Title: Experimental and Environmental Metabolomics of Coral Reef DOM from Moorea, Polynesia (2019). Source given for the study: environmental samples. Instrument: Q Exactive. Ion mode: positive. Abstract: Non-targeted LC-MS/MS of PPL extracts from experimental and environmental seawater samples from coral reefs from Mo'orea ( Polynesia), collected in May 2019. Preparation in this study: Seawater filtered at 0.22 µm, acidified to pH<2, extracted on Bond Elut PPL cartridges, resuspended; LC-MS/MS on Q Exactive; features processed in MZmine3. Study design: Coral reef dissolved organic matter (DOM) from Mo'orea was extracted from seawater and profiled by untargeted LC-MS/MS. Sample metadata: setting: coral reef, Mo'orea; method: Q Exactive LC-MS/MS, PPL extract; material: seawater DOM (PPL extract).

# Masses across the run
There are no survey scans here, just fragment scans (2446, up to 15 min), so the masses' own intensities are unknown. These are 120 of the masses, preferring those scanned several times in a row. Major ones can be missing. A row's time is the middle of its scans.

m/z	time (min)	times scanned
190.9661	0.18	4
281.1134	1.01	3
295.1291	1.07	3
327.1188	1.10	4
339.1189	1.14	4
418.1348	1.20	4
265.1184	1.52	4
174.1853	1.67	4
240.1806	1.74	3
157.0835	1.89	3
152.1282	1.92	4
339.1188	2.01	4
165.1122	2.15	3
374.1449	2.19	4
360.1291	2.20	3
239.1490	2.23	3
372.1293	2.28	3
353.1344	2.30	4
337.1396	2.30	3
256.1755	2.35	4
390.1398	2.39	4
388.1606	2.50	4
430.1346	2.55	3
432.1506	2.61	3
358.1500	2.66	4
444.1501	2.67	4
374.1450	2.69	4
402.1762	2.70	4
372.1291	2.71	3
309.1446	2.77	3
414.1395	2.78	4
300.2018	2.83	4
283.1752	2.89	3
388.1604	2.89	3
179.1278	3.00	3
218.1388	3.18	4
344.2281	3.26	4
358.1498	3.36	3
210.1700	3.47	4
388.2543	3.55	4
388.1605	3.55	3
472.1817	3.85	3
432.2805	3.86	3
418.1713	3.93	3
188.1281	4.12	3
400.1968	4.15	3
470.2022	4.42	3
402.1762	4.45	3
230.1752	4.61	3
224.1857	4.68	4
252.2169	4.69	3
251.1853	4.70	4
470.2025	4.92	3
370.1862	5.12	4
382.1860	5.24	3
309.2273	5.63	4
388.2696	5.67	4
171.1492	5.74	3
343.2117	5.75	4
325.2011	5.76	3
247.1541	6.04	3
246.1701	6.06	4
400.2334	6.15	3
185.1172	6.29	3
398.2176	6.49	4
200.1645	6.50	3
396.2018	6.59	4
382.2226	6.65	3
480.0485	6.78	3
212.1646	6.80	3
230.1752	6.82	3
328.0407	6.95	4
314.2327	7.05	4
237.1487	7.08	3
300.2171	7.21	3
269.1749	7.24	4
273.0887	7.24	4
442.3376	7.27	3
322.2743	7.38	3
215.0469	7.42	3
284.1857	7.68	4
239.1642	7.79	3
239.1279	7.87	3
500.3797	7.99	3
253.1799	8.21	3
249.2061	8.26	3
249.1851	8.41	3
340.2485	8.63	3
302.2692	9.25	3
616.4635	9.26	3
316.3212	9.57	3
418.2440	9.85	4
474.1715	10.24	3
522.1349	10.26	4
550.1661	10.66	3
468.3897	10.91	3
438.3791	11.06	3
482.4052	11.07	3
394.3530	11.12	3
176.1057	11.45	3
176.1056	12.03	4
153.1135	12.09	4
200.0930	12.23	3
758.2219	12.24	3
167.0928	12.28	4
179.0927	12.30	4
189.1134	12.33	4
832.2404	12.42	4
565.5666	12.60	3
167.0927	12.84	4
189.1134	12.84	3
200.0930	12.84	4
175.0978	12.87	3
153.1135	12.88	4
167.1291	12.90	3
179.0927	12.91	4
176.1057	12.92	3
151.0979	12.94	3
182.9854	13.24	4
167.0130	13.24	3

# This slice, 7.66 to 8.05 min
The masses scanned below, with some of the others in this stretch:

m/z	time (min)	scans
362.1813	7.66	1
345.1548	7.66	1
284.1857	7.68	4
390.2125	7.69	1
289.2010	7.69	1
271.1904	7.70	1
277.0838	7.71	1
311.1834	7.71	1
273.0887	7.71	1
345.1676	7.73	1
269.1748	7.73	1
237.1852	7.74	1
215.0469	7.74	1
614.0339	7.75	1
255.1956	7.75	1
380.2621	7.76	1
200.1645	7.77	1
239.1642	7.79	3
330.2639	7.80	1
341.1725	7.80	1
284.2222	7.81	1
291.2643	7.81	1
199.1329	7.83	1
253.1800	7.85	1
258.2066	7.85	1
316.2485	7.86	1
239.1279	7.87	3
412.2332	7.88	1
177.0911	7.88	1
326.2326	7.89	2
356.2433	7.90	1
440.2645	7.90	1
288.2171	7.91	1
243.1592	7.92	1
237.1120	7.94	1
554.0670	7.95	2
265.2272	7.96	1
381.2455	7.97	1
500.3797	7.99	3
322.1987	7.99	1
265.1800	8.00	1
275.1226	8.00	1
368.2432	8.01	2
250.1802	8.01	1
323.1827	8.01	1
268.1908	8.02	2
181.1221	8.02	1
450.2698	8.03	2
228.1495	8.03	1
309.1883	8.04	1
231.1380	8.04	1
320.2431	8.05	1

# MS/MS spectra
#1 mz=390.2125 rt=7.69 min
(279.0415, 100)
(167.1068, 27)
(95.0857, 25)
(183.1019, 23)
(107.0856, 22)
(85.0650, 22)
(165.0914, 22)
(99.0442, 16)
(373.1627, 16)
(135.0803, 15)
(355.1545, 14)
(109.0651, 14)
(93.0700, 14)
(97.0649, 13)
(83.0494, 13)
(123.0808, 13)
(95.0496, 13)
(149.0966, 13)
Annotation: Ion C18H32NO8+, likely [M+NH4]+ of C18H28O8; structure open. This scan alone may not settle the call. Confidence 0.85.
Peak assignments: 183.1019 = C10H15O3+; 167.1068 = C10H15O2+; 165.0914 = C10H13O2+; 149.0966 = C10H13O+; 135.0803 = C9H11O+; 123.0808 = C8H11O+; 109.0651 = C7H9O+; 107.0856 = C8H11+; 99.0442 = C5H7O2+; 97.0649 = C6H9O+; 95.0857 = C7H11+; 95.0496 = C6H7O+; 93.0700 = C7H9+; 85.0650 = C5H9O+; 83.0494 = C5H7O+

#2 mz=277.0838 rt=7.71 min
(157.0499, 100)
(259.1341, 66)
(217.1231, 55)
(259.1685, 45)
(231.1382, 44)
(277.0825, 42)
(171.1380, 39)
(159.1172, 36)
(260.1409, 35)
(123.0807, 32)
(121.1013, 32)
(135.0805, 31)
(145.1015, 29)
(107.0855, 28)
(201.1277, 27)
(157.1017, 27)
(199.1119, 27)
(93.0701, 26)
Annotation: By mass alone: 157.1017 C12H13+, 157.0499 C7H9O4+, 135.0805 C9H11O+, 123.0807 C8H11O+, 121.1013 C9H13+, 107.0855 C8H11+, 93.0701 C7H9+. No formula scored well. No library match.

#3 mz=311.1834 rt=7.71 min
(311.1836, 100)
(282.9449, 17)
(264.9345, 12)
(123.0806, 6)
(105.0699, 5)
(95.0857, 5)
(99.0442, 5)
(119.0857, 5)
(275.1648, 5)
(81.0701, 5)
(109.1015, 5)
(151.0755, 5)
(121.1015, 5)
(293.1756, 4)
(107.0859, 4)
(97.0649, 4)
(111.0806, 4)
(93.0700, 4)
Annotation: Ion C15H28NaO5+, likely [M+Na]+ of C15H28O5; structure open. Another ion of the same compound would help confirm this. Confidence 0.86.
Peak assignments: 311.1836 = precursor; 151.0755 = C9H11O2+; 123.0806 = C8H11O+; 121.1015 = C9H13+; 119.0857 = C9H11+; 111.0806 = C7H11O+; 109.1015 = C8H13+; 107.0859 = C8H11+; 105.0699 = C8H9+; 99.0442 = C5H7O2+; 97.0649 = C6H9O+; 95.0857 = C7H11+; 93.0700 = C7H9+; 81.0701 = C6H9+

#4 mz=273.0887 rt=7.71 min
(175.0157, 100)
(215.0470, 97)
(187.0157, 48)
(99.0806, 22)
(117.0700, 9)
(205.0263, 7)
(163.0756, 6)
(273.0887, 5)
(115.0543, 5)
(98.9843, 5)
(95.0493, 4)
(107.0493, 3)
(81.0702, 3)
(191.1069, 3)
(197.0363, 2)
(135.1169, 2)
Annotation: Ion formula probably C12H18O5P+. Confidence 0.78.
Peak assignments: 273.0887 = precursor; 215.0470 = C9H12O4P+ loss of C3H6O; 205.0263 = C7H10O5P+ loss of C5H8; 187.0157 = C7H8O4P+ loss of C5H10O; 175.0157 = C6H8O4P+ loss of C6H10O; 163.0756 = C10H11O2+; 117.0700 = C9H9+; 115.0543 = C9H7+; 99.0806 = C6H11O+; 98.9843 = H4O4P+; 95.0493 = C6H7O+

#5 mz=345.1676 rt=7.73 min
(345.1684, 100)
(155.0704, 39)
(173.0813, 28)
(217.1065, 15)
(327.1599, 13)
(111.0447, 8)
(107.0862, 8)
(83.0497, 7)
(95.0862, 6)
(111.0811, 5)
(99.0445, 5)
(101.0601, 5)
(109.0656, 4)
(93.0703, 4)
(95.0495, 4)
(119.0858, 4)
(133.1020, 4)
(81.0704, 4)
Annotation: Ion C18H26NaO5+, likely [M+Na]+ of C18H26O5; structure open. Confidence 0.85.
Peak assignments: 345.1684 = precursor; 217.1065 = C10H17O5+; 173.0813 = C8H13O4+; 155.0704 = C8H11O3+; 133.1020 = C10H13+; 119.0858 = C9H11+; 111.0811 = C7H11O+; 111.0447 = C6H7O2+; 109.0656 = C7H9O+; 107.0862 = C8H11+; 101.0601 = C5H9O2+; 99.0445 = C5H7O2+; 95.0862 = C7H11+; 95.0495 = C6H7O+; 93.0703 = C7H9+; 83.0497 = C5H7O+; 81.0704 = C6H9+

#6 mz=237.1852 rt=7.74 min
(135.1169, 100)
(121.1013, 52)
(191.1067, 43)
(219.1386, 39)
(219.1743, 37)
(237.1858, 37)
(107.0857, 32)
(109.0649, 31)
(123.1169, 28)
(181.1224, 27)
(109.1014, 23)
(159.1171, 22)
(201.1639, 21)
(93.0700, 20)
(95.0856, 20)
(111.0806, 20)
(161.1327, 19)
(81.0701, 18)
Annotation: Ion C15H25O2+, likely [M+H]+ of C15H24O2; structure open. Confidence 0.85.
Peak assignments: 237.1858 = precursor; 219.1743 = C15H23O+ loss of H2O; 201.1639 = C15H21+ loss of 2 H2O; 181.1224 = C11H17O2+ loss of C4H8; 161.1327 = C12H17+ loss of C3H8O2; 159.1171 = C12H15+; 135.1169 = C10H15+; 123.1169 = C9H15+; 121.1013 = C9H13+; 111.0806 = C7H11O+; 109.1014 = C8H13+; 109.0649 = C7H9O+; 107.0857 = C8H11+; 95.0856 = C7H11+; 93.0700 = C7H9+; 81.0701 = C6H9+

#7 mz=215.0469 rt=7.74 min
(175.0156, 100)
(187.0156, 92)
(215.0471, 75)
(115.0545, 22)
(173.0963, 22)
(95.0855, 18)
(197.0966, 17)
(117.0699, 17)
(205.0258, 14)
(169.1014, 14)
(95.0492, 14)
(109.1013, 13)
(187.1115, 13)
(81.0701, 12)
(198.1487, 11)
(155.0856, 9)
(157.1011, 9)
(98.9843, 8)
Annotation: Ion C9H12O4P+, likely [M+H]+ of C9H11O4P; structure open. Confidence 0.86.
Peak assignments: 215.0471 = precursor; 187.0156 = C7H8O4P+ loss of C2H4; 175.0156 = C6H8O4P+ loss of C3H4; 117.0699 = C9H9+ loss of H3PO4; 115.0545 = C9H7+; 98.9843 = H4O4P+; 95.0855 = C7H11+; 95.0492 = C6H7O+; 81.0701 = C6H9+

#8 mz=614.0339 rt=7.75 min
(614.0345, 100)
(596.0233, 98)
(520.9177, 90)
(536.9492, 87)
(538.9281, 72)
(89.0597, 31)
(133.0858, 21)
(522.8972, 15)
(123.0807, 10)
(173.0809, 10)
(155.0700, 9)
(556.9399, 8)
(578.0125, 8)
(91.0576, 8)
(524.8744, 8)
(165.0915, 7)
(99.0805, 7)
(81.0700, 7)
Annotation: Likely inorganic or metal-containing ion. Confidence 0.80.

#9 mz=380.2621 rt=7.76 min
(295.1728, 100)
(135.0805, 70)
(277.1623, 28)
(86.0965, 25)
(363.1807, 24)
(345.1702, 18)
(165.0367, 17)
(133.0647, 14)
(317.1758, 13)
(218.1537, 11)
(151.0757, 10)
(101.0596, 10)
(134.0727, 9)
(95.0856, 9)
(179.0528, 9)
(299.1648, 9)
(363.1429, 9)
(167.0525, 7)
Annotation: By mass alone: 151.0757 C9H11O2+, 135.0805 C9H11O+, 101.0596 C5H9O2+, 95.0856 C7H11+, 86.0965 C5H12N+. Possible markers: 86.0965 (leucine or isoleucine immonium). Tentative formulas, best first: C22H38NO2S+ 0.37. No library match.

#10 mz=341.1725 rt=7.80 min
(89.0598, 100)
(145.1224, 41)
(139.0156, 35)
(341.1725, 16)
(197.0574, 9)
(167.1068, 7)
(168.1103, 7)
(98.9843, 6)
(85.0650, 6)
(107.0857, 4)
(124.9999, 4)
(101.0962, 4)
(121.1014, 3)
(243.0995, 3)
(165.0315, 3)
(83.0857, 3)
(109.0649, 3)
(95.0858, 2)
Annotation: Ion formula probably C14H30O7P+. Confidence 0.75.
Peak assignments: 341.1725 = precursor; 197.0574 = C6H14O5P+; 167.1068 = C10H15O2+; 145.1224 = C8H17O2+; 139.0156 = C3H8O4P+; 124.9999 = C2H6O4P+; 107.0857 = C8H11+; 101.0962 = C6H13O+; 98.9843 = H4O4P+; 89.0598 = C4H9O2+; 85.0650 = C5H9O+

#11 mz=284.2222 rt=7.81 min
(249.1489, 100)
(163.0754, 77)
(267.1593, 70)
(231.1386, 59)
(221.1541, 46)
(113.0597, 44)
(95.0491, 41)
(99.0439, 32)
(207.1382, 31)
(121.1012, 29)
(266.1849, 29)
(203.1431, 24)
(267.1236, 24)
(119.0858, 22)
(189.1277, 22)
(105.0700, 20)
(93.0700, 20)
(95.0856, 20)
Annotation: Ion C16H30NO3+, likely [M+NH4]+ of C16H26O3; structure open. Confidence 0.78.
Peak assignments: 221.1541 = C14H21O2+; 207.1382 = C13H19O2+; 203.1431 = C14H19O+; 189.1277 = C13H17O+; 121.1012 = C9H13+; 119.0858 = C9H11+; 113.0597 = C6H9O2+; 105.0700 = C8H9+; 99.0439 = C5H7O2+; 95.0856 = C7H11+; 95.0491 = C6H7O+; 93.0700 = C7H9+

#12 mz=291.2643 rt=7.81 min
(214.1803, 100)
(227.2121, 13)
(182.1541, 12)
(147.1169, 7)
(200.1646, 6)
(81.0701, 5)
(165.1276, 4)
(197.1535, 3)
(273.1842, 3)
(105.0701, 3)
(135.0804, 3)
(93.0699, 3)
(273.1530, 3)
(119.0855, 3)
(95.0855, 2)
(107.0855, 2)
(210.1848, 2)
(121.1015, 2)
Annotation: Tentative formulas, best first: C15H35N2O3+ 0.13. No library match.

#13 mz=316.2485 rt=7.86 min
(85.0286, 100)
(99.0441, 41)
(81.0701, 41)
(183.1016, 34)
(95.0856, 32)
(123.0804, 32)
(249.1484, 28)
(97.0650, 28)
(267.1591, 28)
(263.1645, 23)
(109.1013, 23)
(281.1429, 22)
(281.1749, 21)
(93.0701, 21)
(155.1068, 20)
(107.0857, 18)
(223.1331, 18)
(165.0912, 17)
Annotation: [M+NH4]+ of C17H30O4; a weak lead is 3-undec-10-enoyloxyhexanoic acid, C=CCCCCCCCCC(=O)OC(CCC)CC(=O)O or something close to it. Confidence 0.68.
Possible structures for C17H30O4 [M+NH4]+ (probability): 15% 3-undec-10-enoyloxyhexanoic acid, C=CCCCCCCCCC(=O)OC(CCC)CC(=O)O; 85% not listed
Peak assignments: 165.0912 = C10H13O2+; 155.1068 = C9H15O2+; 123.0804 = C8H11O+; 109.1013 = C8H13+; 107.0857 = C8H11+; 99.0441 = C5H7O2+; 97.0650 = C6H9O+; 95.0856 = C7H11+; 93.0701 = C7H9+; 85.0286 = C4H5O2+; 81.0701 = C6H9+

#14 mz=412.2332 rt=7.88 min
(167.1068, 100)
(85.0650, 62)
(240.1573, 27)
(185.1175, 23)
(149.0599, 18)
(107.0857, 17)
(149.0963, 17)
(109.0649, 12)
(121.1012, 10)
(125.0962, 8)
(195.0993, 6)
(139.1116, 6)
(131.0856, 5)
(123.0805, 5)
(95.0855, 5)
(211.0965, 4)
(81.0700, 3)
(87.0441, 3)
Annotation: Ion C21H34NO7+, likely [M+NH4]+ of C21H30O7; structure open. Confidence 0.87.
Peak assignments: 211.0965 = C11H15O4+; 185.1175 = C10H17O3+; 167.1068 = C10H15O2+; 149.0963 = C10H13O+; 149.0599 = C9H9O2+; 139.1116 = C9H15O+; 131.0856 = C10H11+; 125.0962 = C8H13O+; 123.0805 = C8H11O+; 121.1012 = C9H13+; 109.0649 = C7H9O+; 107.0857 = C8H11+; 95.0855 = C7H11+; 85.0650 = C5H9O+

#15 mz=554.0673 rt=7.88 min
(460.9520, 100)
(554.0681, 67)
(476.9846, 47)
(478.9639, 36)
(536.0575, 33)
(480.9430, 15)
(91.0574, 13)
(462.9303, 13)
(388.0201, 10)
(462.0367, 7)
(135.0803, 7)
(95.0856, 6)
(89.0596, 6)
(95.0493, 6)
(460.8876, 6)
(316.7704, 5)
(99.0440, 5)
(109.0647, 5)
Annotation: Neutral losses: H2O to 536.0575. By mass alone: 135.0803 C9H11O+, 109.0647 C7H9O+, 99.0440 C5H7O2+, 95.0856 C7H11+, 95.0493 C6H7O+, 89.0596 C4H9O2+. No formula scored well. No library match.

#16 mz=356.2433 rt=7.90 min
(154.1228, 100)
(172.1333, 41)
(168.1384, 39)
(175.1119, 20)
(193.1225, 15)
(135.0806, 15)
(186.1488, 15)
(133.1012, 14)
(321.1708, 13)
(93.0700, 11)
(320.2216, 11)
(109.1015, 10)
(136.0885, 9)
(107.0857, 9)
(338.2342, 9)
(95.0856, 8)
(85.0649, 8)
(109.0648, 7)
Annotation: Ion C19H34NO5+, likely [M+H]+ of C19H33NO5; structure open. Confidence 0.94.
Peak assignments: 320.2216 = C19H30NO3+ loss of 2 H2O; 193.1225 = C12H17O2+; 186.1488 = C10H20NO2+; 175.1119 = C12H15O+; 172.1333 = C9H18NO2+; 168.1384 = C10H18NO+; 154.1228 = C9H16NO+; 135.0806 = C9H11O+; 133.1012 = C10H13+; 109.1015 = C8H13+; 109.0648 = C7H9O+; 107.0857 = C8H11+; 95.0856 = C7H11+; 93.0700 = C7H9+; 85.0649 = C5H9O+

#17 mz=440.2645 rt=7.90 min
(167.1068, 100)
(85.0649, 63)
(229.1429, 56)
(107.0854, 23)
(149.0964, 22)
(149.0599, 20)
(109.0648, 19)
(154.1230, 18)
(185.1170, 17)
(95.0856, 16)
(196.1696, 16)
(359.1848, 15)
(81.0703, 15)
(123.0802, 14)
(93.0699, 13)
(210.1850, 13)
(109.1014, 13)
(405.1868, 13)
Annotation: Ion C23H38NO7+, likely [M+NH4]+ of C23H34O7; structure open. Confidence 0.82.
Peak assignments: 359.1848 = C21H27O5+; 229.1429 = C12H21O4+; 210.1850 = C13H24NO+; 196.1696 = C12H22NO+; 185.1170 = C10H17O3+; 167.1068 = C10H15O2+; 154.1230 = C9H16NO+; 149.0964 = C10H13O+; 149.0599 = C9H9O2+; 123.0802 = C8H11O+; 109.1014 = C8H13+; 109.0648 = C7H9O+; 107.0854 = C8H11+; 95.0856 = C7H11+; 93.0699 = C7H9+; 85.0649 = C5H9O+; 81.0703 = C6H9+

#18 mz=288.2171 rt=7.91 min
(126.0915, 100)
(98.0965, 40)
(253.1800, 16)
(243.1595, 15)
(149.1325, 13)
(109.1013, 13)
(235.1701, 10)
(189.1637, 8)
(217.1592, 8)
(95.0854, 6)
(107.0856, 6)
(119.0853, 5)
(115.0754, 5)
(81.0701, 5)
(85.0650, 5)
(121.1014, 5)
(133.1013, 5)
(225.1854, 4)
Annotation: Composition C15H30NO4+; not identified further. Confidence 1.00.
Peak assignments: 253.1800 = C15H25O3+ loss of H2O + NH3; 243.1595 = C13H23O4+ loss of C2H7N; 235.1701 = C15H23O2+ loss of 2 H2O + NH3; 225.1854 = C14H25O2+ loss of CH5NO2; 217.1592 = C15H21O+; 189.1637 = C14H21+; 149.1325 = C11H17+; 133.1013 = C10H13+; 121.1014 = C9H13+; 119.0853 = C9H11+; 115.0754 = C6H11O2+; 109.1013 = C8H13+; 107.0856 = C8H11+; 95.0854 = C7H11+; 85.0650 = C5H9O+; 81.0701 = C6H9+

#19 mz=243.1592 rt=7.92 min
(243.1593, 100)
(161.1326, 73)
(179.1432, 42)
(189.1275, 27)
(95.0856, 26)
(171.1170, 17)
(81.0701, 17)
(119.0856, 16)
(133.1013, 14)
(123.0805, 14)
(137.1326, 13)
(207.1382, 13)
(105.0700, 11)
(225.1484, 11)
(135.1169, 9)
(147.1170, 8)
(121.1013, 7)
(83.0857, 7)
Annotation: Composition C13H23O4+; not identified further. Confidence 1.00.
Peak assignments: 243.1593 = precursor; 225.1484 = C13H21O3+ loss of H2O; 207.1382 = C13H19O2+ loss of 2 H2O; 189.1275 = C13H17O+ loss of 3 H2O; 179.1432 = C12H19O+ loss of CH2O2 + H2O; 171.1170 = C13H15+; 161.1326 = C12H17+; 147.1170 = C11H15+; 137.1326 = C10H17+; 135.1169 = C10H15+; 133.1013 = C10H13+; 123.0805 = C8H11O+; 121.1013 = C9H13+; 119.0856 = C9H11+; 105.0700 = C8H9+; 95.0856 = C7H11+; 83.0857 = C6H11+; 81.0701 = C6H9+

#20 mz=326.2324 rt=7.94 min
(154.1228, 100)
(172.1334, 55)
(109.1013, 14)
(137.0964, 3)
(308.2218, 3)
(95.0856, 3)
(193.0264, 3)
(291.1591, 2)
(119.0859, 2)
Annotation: Composition C18H32NO4+; not identified further. Confidence 1.00.
Peak assignments: 172.1334 = C9H18NO2+; 154.1228 = C9H16NO+; 109.1013 = C8H13+

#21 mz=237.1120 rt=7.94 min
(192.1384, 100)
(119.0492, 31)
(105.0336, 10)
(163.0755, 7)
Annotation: Ion formula probably C13H17O4+. Some main peaks are unassigned, so the spectrum may be mixed.

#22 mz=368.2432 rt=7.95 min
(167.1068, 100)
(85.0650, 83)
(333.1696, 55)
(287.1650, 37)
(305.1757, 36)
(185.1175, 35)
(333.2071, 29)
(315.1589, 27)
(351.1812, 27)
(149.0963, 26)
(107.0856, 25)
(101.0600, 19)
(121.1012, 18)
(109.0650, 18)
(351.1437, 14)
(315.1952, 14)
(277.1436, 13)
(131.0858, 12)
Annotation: Ion C20H34NO5+, likely [M+NH4]+ of C20H30O5; structure open. Confidence 0.93.
Peak assignments: 333.2071 = C20H29O4+ loss of H2O + NH3; 315.1952 = C20H27O3+ loss of 2 H2O + NH3; 305.1757 = C18H25O4+; 287.1650 = C18H23O3+; 185.1175 = C10H17O3+; 167.1068 = C10H15O2+; 149.0963 = C10H13O+; 131.0858 = C10H11+; 121.1012 = C9H13+; 109.0650 = C7H9O+; 107.0856 = C8H11+; 101.0600 = C5H9O2+; 85.0650 = C5H9O+

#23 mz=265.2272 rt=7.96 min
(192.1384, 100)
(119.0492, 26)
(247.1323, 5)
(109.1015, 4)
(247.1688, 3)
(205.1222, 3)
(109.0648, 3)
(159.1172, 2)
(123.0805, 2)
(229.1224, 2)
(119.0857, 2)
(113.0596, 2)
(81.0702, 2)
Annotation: Ion formula probably C16H29N2O+. This spectrum alone may not be enough to confirm it. Confidence 0.65.
Peak assignments: 192.1384 = C12H18NO+ loss of C4H11N; 119.0492 = C8H7O+

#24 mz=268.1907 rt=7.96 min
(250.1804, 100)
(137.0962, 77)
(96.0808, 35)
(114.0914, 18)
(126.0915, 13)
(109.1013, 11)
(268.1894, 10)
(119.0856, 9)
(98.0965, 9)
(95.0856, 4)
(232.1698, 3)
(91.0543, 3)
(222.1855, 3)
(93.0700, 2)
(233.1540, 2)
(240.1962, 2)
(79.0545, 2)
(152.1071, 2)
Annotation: Composition C15H26NO3+; not identified further. Confidence 1.00.
Possible structures for C15H25NO3 [M+H]+ (probability): 25% 2-[1-[(2-oxoazepan-1-yl)methyl]cyclohexyl]acetic acid, O=C(O)CC1(CN2CCCCCC2=O)CCCCC1; 75% not listed
Peak assignments: 268.1894 = precursor; 250.1804 = C15H24NO2+ loss of H2O; 137.0962 = C9H13O+; 126.0915 = C7H12NO+; 119.0856 = C9H11+; 114.0914 = C6H12NO+; 109.1013 = C8H13+; 98.0965 = C6H12N+; 96.0808 = C6H10N+

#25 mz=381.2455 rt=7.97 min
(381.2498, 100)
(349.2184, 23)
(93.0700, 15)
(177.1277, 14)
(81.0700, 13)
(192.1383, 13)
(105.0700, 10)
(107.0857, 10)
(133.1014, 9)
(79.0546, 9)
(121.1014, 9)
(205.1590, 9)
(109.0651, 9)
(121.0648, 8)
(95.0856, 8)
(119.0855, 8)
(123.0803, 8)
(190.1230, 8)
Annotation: Neutral losses: CH4O to 349.2184. By mass alone: 133.1014 C10H13+, 123.0803 C8H11O+, 121.1014 C9H13+, 121.0648 C8H9O+, 119.0855 C9H11+, 109.0651 C7H9O+, 107.0857 C8H11+, 105.0700 C8H9+, 95.0856 C7H11+, 93.0700 C7H9+, 81.0700 C6H9+, 79.0546 C6H7+. No formula scored well. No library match.

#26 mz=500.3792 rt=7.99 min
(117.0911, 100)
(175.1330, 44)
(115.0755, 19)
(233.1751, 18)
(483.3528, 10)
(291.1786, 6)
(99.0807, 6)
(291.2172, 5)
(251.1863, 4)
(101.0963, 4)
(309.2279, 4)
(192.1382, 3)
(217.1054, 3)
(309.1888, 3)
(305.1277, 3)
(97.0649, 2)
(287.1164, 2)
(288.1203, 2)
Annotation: Likely PPG (8), CC(O)COC(C)COC(C)COC(C)COC(C)COC(C)COC(C)COC(C)CO (C24H50O9, [M+NH4]+). Confidence 0.77.
Possible structures for C24H50O9 [M+NH4]+ (probability): 77% PPG (8), CC(O)COC(C)COC(C)COC(C)COC(C)COC(C)COC(C)COC(C)CO; 5% OCCCOCCCOCCCOCCCOCCCOCCCOCCCOCCCO; 4% CC(O)COC(C)COC(C)COC(C)COCC(C)OCC(C)OCC(C)OCC(C)O; 14% not listed
Peak assignments: 483.3528 = C24H51O9+ loss of NH3; 251.1863 = C12H27O5+; 233.1751 = C12H25O4+; 175.1330 = C9H19O3+; 117.0911 = C6H13O2+; 115.0755 = C6H11O2+; 101.0963 = C6H13O+; 99.0807 = C6H11O+

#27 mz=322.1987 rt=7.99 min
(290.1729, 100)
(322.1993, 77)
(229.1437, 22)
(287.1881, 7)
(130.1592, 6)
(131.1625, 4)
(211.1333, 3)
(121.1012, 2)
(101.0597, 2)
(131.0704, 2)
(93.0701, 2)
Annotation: Ion formula probably C16H29NNaO4+. Confidence 0.55.
Peak assignments: 322.1993 = precursor; 290.1729 = C15H25NNaO3+ loss of CH4O; 229.1437 = C12H21O4+ loss of C4H8NNa; 130.1592 = C8H20N+

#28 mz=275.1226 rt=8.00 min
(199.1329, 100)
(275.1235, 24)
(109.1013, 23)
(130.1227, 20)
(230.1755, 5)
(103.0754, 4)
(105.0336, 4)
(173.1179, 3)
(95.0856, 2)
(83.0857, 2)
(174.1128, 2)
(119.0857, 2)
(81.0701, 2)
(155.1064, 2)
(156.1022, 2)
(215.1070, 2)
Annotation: By mass alone: 130.1227 C7H16NO+, 109.1013 C8H13+. No formula scored well. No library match.

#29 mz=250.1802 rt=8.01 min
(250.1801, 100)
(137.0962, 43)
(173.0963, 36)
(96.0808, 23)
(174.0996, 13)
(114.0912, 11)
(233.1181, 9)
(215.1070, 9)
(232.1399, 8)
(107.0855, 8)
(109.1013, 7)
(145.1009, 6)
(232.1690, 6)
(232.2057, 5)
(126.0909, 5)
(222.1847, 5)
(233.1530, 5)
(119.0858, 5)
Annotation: Composition C15H24NO2+; not identified further. Confidence 1.00.
Peak assignments: 250.1801 = precursor; 233.1530 = C15H21O2+ loss of NH3; 232.1690 = C15H22NO+ loss of H2O; 222.1847 = C14H24NO+ loss of CO; 173.0963 = C12H13O+; 145.1009 = C11H13+; 137.0962 = C9H13O+; 126.0909 = C7H12NO+; 119.0858 = C9H11+; 114.0912 = C6H12NO+; 109.1013 = C8H13+; 107.0855 = C8H11+; 96.0808 = C6H10N+

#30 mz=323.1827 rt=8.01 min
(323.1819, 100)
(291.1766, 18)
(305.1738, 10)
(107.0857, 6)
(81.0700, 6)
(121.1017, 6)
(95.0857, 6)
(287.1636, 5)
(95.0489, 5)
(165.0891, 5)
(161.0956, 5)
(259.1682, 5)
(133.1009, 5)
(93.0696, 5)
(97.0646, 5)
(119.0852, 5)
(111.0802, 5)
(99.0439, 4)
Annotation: Composition C16H28NaO5+; not identified further. Another ion of the same compound would help confirm this. Confidence 0.93.
Peak assignments: 323.1819 = precursor; 165.0891 = C8H14NaO2+; 161.0956 = C11H13O+; 133.1009 = C10H13+; 121.1017 = C9H13+; 119.0852 = C9H11+; 111.0802 = C7H11O+; 107.0857 = C8H11+; 99.0439 = C5H7O2+; 97.0646 = C6H9O+; 95.0857 = C7H11+; 95.0489 = C6H7O+; 93.0696 = C7H9+; 81.0700 = C6H9+

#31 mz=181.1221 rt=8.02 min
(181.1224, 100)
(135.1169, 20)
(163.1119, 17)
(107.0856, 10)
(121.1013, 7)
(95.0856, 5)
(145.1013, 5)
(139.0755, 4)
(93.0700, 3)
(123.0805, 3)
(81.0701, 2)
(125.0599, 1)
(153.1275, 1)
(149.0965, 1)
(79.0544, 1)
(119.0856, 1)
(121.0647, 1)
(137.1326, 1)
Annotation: [M+H]+ of Dihydroactinidiolide (C11H16O2); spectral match. CC1(C)CCCC2(C)OC(=O)C=C12.
Peak assignments: 181.1224 = precursor; 163.1119 = C11H15O+ loss of H2O; 153.1275 = C10H17O+ loss of CO; 145.1013 = C11H13+ loss of 2 H2O; 139.0755 = C8H11O2+ loss of C3H6; 137.1326 = C10H17+ loss of CO2; 135.1169 = C10H15+ loss of CH2O2; 125.0599 = C7H9O2+ loss of C4H8; 123.0805 = C8H11O+ loss of C3H6O; 121.1013 = C9H13+ loss of C2H4O2; 119.0856 = C9H11+ loss of C2H6O2; 107.0856 = C8H11+ loss of C3H6O2; 95.0856 = C7H11+ loss of C4H6O2; 93.0700 = C7H9+ loss of C4H8O2; 81.0701 = C6H9+

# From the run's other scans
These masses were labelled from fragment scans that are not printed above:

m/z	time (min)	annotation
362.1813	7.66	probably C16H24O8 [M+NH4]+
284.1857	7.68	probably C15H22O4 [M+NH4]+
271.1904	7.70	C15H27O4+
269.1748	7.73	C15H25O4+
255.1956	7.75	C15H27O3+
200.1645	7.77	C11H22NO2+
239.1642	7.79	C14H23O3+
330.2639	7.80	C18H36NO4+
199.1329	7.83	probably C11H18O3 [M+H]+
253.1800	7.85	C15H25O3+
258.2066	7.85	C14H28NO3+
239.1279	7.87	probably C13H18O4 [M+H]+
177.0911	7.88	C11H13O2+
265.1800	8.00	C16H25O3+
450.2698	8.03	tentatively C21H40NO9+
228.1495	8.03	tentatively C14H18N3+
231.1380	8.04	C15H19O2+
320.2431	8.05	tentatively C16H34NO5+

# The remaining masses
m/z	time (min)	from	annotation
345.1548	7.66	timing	probably [M+H]+ of the molecule that gives 362.1813 (C16H24O8)
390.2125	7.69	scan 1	probably C18H28O8 [M+NH4]+
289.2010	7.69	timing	probably [M+H]+ of the molecule that gives 311.1834 (C15H28O5)
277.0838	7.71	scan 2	no label
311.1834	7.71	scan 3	probably C15H28O5 [M+Na]+
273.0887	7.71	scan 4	tentatively C12H18O5P+
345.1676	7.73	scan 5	probably C18H26O5 [M+Na]+
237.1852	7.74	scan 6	probably C15H24O2 [M+H]+
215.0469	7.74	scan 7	probably C9H11O4P [M+H]+
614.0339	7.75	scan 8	probably an inorganic or metal-containing ion
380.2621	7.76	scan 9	no label
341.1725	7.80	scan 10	tentatively C14H30O7P+
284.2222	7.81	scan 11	probably C16H26O3 [M+NH4]+
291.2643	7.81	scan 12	no label
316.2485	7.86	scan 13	tentatively 3-undec-10-enoyloxyhexanoic acid or an isomer, C17H30O4 [M+NH4]+
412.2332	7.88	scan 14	probably C21H30O7 [M+NH4]+
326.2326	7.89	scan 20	C18H32NO4+
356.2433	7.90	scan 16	probably C19H33NO5 [M+H]+
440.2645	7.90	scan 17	probably C23H34O7 [M+NH4]+
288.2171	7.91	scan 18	C15H30NO4+
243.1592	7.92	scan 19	C13H23O4+
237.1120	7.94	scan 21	tentatively C13H17O4+ (the spectrum may be mixed)
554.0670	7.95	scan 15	no label
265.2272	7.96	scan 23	tentatively C16H29N2O+
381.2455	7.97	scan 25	no label
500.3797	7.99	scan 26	likely PPG (8), C24H50O9 [M+NH4]+, usually a lab contaminant
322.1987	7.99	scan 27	tentatively C16H29NNaO4+
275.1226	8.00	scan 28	no label
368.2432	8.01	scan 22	probably C20H30O5 [M+NH4]+
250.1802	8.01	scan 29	C15H24NO2+
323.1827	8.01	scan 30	probably C16H28NaO5+
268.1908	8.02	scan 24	C15H26NO3+
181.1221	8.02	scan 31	putatively Dihydroactinidiolide, C11H16O2 [M+H]+
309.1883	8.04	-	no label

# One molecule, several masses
- At 7.66 min, 2 masses probably come from one molecule, C16H24O8: 362.1813 [M+NH4]+ and 345.1548 [M+H]+.
- At 7.71 min, 2 masses probably come from one molecule, C15H28O5: 311.1834 [M+Na]+ and 289.2010 [M+H]+.